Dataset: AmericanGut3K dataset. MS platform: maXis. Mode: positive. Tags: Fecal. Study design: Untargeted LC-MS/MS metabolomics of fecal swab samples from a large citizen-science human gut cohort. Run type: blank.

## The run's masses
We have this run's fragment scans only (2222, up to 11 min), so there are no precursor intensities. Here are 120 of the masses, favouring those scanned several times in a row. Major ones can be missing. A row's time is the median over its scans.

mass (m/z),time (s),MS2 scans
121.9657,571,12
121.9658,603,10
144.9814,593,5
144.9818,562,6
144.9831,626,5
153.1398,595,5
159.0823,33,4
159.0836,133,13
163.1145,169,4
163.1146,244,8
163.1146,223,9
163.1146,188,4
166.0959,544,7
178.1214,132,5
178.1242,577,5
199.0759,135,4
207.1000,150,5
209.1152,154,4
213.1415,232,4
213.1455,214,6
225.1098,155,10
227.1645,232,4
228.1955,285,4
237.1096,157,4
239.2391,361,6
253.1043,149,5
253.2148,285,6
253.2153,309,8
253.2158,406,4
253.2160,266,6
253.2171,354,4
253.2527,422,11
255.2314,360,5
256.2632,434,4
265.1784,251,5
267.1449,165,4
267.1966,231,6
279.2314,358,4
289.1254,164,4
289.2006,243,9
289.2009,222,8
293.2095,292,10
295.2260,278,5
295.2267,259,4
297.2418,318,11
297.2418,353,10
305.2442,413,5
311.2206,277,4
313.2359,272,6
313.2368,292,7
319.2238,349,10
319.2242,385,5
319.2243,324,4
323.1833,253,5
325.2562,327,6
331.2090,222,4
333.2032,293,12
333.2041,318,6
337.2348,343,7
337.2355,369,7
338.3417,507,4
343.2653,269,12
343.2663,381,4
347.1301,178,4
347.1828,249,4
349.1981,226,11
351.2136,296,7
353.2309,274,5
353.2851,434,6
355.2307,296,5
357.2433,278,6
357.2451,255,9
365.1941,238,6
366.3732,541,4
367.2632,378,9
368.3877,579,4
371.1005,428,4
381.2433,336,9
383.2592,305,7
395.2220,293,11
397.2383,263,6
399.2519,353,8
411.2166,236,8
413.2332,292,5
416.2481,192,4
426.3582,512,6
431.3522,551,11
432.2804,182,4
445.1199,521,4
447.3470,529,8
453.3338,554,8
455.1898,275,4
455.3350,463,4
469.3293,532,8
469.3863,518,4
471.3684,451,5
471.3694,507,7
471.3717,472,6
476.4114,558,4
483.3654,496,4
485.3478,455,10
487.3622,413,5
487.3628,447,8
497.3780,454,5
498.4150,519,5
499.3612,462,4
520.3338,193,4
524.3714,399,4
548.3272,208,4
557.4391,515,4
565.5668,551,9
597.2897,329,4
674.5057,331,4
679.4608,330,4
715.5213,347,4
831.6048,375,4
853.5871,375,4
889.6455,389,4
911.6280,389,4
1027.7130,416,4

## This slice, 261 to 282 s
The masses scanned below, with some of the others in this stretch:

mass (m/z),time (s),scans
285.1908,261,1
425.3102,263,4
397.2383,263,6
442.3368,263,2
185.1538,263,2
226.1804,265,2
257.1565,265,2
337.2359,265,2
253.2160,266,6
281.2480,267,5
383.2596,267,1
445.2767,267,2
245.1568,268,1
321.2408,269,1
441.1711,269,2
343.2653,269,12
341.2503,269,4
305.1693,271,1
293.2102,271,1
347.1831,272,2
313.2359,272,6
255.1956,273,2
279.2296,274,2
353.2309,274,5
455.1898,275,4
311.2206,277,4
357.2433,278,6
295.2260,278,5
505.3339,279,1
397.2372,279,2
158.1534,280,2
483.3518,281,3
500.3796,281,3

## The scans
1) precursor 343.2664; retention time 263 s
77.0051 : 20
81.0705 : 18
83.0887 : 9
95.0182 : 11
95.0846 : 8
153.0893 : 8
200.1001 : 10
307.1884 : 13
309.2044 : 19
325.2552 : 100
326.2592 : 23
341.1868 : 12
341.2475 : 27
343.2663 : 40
Tentative composition C20H39O2S+. Estimated probability 0.57.
Peak formulas, by exact mass:
343.2663 = precursor
325.2552 = C20H37OS+ loss of H2O
95.0846 = C7H11+
81.0705 = C6H9+
77.0051 = C2H5OS+

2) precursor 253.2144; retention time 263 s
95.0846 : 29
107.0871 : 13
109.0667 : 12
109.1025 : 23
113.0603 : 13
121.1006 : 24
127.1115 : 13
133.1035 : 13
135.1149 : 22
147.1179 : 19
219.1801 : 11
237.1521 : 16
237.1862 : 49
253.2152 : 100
The ion is C16H29O2+. This scan alone may not settle the call.

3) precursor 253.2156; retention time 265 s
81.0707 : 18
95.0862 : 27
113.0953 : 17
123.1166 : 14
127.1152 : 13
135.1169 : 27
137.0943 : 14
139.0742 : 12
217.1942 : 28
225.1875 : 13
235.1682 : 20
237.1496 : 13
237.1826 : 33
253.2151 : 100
The ion is C16H29O2+.

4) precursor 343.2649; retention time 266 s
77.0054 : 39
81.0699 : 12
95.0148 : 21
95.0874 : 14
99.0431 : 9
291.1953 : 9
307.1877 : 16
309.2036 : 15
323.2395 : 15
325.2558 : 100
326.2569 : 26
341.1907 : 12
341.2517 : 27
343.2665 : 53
By mass alone: 81.0699 C6H9+.

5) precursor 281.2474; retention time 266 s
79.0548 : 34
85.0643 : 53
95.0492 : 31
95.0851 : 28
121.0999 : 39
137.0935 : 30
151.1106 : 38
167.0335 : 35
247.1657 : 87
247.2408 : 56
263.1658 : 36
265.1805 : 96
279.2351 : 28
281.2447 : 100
The ion is C18H33O2+.

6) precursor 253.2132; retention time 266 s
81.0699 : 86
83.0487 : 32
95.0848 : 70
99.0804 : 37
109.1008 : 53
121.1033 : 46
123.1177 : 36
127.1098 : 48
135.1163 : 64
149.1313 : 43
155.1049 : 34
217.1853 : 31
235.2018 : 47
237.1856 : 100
Precursor loses H2O to 235.2018. By mass alone: 149.1313 C11H17+.

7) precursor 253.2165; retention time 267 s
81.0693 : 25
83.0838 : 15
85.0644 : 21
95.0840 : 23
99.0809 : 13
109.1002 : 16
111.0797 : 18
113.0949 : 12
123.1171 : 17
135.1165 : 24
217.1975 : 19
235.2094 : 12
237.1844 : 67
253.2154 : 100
The ion is C16H29O2+. Estimated probability 0.99.
Peak formulas, by exact mass:
253.2154 = precursor
237.1844 = C15H25O2+ loss of CH4
135.1165 = C10H15+ loss of C6H14O2
123.1171 = C9H15+ loss of C7H14O2
113.0949 = C7H13O+ loss of C9H16O
111.0797 = C7H11O+ loss of C9H18O
109.1002 = C8H13+ loss of C8H16O2
99.0809 = C6H11O+ loss of C10H18O
85.0644 = C5H9O+ loss of C11H20O
81.0693 = C6H9+ loss of C10H20O2

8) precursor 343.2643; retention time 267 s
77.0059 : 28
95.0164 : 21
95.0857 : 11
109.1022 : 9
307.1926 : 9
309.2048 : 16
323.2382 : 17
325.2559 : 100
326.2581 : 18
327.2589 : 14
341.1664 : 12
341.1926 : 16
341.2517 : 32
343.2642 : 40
By mass alone: 95.0857 C7H11+.

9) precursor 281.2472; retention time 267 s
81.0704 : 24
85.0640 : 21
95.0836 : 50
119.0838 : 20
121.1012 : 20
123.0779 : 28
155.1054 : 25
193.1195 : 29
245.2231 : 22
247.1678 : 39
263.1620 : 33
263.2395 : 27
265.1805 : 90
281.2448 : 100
The ion is C18H33O2+.

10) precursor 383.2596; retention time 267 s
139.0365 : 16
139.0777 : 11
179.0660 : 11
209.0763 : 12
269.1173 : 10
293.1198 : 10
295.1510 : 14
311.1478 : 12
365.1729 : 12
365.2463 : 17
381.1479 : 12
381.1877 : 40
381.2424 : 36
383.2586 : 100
Unknown.

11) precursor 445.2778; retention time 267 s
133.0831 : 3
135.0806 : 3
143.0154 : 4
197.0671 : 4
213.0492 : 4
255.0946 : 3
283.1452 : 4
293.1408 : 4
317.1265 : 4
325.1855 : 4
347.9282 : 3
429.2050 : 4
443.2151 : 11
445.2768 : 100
By mass alone: 135.0806 C9H11O+.

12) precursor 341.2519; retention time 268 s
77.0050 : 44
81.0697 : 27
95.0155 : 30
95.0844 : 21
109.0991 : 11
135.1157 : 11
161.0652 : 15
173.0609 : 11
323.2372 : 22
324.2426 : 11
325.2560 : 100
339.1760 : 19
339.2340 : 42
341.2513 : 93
By mass alone: 135.1157 C10H15+, 81.0697 C6H9+.

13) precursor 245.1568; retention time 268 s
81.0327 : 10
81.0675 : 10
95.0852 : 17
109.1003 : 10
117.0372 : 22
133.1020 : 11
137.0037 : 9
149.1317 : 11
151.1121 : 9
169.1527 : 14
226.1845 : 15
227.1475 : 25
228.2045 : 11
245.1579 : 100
By mass alone: 109.1003 C8H13+, 95.0852 C7H11+.

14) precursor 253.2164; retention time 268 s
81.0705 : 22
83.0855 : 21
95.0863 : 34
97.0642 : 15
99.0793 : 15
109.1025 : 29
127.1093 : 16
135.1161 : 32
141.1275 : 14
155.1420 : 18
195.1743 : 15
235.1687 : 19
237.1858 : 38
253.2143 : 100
The ion is C16H29O2+. Estimated probability 0.99.
Peak formulas, by exact mass:
253.2143 = precursor
237.1858 = C15H25O2+ loss of CH4
195.1743 = C13H23O+ loss of C3H6O
155.1420 = C10H19O+ loss of C6H10O
141.1275 = C9H17O+ loss of C7H12O
135.1161 = C10H15+ loss of C6H14O2
99.0793 = C6H11O+ loss of C10H18O
97.0642 = C6H9O+ loss of C10H20O
95.0863 = C7H11+ loss of C9H18O2
83.0855 = C6H11+ loss of C10H18O2
81.0705 = C6H9+ loss of C10H20O2

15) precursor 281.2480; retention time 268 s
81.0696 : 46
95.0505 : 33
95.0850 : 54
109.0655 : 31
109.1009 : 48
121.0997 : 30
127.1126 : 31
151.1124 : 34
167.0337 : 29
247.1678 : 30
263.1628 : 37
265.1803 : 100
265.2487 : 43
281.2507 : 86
The ion is C18H33O2+. This scan alone may not settle the call.

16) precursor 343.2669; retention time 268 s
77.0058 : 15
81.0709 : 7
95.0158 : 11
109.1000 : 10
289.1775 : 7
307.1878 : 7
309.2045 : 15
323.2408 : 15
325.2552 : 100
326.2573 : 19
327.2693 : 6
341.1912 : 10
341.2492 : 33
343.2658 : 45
Precursor loses H2O to 325.2552. Ranked ion formulas (unconfirmed): C20H39O2S+ 0.10.

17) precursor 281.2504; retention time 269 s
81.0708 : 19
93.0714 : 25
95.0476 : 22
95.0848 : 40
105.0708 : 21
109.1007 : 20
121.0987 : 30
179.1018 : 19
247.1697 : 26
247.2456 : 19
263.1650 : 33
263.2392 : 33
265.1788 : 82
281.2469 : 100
Precursor loses H2O to 263.2392.

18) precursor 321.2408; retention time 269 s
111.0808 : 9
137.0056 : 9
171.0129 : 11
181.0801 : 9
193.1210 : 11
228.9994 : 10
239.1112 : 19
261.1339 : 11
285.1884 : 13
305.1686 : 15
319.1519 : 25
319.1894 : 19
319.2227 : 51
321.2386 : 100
By mass alone: 111.0808 C7H11O+.

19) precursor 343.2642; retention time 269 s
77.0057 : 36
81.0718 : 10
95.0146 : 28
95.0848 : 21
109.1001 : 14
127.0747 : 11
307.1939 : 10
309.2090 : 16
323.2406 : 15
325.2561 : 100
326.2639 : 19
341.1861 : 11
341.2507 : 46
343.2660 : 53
By mass alone: 95.0848 C7H11+.

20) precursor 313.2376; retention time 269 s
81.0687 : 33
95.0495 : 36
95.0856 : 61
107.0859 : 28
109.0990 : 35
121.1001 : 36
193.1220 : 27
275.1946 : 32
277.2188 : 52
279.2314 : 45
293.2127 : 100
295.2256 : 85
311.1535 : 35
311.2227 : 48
The ion is C18H33O4+.

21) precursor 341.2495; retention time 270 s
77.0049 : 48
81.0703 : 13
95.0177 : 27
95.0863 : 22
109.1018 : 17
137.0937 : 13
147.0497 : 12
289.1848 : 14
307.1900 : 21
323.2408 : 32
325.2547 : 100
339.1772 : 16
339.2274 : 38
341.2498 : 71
By mass alone: 109.1018 C8H13+, 95.0863 C7H11+, 81.0703 C6H9+.

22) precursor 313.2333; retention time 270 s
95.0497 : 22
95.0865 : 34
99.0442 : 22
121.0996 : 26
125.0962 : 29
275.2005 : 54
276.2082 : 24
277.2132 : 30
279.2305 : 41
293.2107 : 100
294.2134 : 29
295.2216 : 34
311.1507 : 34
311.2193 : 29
Precursor loses H2O to 295.2216. By mass alone: 99.0442 C5H7O2+, 95.0497 C6H7O+.

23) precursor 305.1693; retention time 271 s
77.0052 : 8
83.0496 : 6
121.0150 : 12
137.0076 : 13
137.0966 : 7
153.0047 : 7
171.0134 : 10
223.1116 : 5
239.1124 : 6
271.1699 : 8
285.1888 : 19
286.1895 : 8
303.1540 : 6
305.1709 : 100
By mass alone: 137.0966 C9H13O+, 83.0496 C5H7O+.

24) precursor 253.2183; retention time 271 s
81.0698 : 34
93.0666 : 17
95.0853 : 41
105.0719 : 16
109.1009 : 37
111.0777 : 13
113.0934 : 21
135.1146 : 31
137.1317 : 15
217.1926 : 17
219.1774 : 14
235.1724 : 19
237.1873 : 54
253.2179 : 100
Unassigned.

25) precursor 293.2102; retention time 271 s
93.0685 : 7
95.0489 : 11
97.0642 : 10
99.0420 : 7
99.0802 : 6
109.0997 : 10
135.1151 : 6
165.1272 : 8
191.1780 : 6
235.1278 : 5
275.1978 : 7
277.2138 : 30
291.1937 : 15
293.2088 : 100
Tentative composition C18H29O3+. This scan alone may not settle the call.

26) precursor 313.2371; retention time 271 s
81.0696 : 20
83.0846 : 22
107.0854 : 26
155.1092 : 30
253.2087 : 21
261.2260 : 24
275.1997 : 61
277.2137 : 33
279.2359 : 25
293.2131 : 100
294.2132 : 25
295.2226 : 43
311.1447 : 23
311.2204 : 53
The ion is C18H33O4+.

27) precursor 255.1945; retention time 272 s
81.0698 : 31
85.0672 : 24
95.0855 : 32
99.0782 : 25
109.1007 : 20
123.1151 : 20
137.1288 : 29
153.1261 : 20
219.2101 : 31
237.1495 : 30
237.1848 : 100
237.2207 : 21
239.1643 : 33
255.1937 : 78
The ion is C15H27O3+. Estimated probability 0.98.
Peak formulas, by exact mass:
255.1937 = precursor
239.1643 = C14H23O3+ loss of CH4
237.1848 = C15H25O2+ loss of H2O
153.1261 = C10H17O+ loss of C5H10O2
109.1007 = C8H13+ loss of C7H14O3
95.0855 = C7H11+ loss of C8H16O3
81.0698 = C6H9+ loss of C9H18O3

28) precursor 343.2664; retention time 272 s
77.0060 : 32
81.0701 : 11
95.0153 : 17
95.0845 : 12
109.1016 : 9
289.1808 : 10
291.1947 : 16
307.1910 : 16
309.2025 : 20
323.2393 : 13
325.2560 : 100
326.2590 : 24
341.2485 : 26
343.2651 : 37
Precursor loses H2O to 325.2560. By mass alone: 109.1016 C8H13+, 95.0845 C7H11+, 81.0701 C6H9+. Ranked ion formulas (unconfirmed): C20H39O2S+ 0.10.

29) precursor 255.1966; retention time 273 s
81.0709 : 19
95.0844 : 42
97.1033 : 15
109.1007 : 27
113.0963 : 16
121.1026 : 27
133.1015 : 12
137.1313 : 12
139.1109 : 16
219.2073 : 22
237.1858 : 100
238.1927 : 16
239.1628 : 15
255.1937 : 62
Tentative composition C15H27O3+. Estimated probability 0.88.
Peak formulas, by exact mass:
255.1937 = precursor
239.1628 = C14H23O3+ loss of CH4
237.1858 = C15H25O2+ loss of H2O
139.1109 = C9H15O+ loss of C6H12O2
137.1313 = C10H17+ loss of C5H10O3
133.1015 = C10H13+
113.0963 = C7H13O+ loss of C8H14O2
109.1007 = C8H13+ loss of C7H14O3
95.0844 = C7H11+ loss of C8H16O3

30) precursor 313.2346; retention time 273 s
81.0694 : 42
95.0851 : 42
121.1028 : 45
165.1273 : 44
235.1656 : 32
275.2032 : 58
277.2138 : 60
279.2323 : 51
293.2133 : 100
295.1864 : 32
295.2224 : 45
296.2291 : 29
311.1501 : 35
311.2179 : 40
Precursor loses H2O to 295.2224, 2 H2O to 277.2138. By mass alone: 95.0851 C7H11+, 81.0694 C6H9+.

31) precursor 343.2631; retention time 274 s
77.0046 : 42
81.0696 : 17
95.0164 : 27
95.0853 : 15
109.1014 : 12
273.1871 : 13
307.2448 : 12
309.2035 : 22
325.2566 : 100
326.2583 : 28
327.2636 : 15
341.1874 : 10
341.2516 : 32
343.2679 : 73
By mass alone: 109.1014 C8H13+, 95.0853 C7H11+, 81.0696 C6H9+.

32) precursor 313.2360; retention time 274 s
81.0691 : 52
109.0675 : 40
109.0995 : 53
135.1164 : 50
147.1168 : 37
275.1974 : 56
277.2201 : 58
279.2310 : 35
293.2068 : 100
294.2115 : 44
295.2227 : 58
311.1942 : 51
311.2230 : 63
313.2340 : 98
By mass alone: 135.1164 C10H15+, 81.0691 C6H9+.

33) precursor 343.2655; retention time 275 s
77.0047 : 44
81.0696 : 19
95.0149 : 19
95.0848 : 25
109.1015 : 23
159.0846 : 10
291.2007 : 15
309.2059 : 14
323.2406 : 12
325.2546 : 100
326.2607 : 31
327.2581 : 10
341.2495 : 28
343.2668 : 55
Precursor loses H2O to 325.2546. By mass alone: 109.1015 C8H13+, 95.0848 C7H11+, 81.0696 C6H9+.

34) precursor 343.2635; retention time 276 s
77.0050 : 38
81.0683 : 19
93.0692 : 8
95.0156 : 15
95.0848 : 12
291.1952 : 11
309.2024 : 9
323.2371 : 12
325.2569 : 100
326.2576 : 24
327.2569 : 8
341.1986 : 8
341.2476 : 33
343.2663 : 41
By mass alone: 95.0848 C7H11+, 93.0692 C7H9+.

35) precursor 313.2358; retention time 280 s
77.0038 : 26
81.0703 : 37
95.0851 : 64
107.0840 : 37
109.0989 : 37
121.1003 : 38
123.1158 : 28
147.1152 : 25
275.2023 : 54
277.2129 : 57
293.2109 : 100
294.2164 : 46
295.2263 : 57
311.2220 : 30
Precursor loses 2 H2O to 277.2129. By mass alone: 123.1158 C9H15+, 121.1003 C9H13+, 95.0851 C7H11+, 81.0703 C6H9+.

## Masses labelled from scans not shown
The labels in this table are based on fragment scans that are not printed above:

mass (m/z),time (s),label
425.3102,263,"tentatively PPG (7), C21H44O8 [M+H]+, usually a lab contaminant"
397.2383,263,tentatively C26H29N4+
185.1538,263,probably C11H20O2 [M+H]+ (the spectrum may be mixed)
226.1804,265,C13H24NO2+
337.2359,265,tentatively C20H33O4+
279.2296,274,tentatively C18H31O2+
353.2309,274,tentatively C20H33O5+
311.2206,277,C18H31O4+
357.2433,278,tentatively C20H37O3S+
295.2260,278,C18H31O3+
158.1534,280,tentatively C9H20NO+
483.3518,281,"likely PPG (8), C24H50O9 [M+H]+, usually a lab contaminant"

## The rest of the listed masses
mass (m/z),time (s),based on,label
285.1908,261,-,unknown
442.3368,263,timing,"probably [M+NH4]+ of the molecule that gives 425.3102 (tentatively PPG (7)), usually a lab contaminant"
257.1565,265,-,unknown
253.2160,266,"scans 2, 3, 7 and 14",probably C16H29O2+
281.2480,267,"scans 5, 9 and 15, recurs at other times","probably C18H33O2+ (perhaps background, or a peak's tail)"
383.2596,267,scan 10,unknown
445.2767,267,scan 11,unknown
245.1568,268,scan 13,unknown
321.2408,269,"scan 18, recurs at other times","unknown (perhaps background, or a peak's tail)"
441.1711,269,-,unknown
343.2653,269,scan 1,tentatively C20H39O2S+
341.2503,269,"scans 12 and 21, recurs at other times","unknown (perhaps background, or a peak's tail)"
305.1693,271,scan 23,unknown
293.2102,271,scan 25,tentatively C18H29O3+
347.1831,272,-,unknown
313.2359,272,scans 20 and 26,probably C18H33O4+
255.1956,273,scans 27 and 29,C15H27O3+
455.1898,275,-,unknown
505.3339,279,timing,"probably [M+Na]+ of the molecule that gives 483.3518 (likely PPG (8)), usually a lab contaminant"
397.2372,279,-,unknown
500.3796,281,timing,"probably [M+NH4]+ of the molecule that gives 483.3518 (likely PPG (8)), usually a lab contaminant"

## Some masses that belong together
- At 263 s, 2 masses probably come from one molecule, tentatively PPG (7) (C21H44O8), usually a lab contaminant: 425.3102 [M+H]+ and 442.3368 [M+NH4]+.
- At 281 s, 3 masses probably come from one molecule, likely PPG (8) (C24H50O9), usually a lab contaminant: 483.3518 [M+H]+, 505.3339 [M+Na]+ and 500.3796 [M+NH4]+.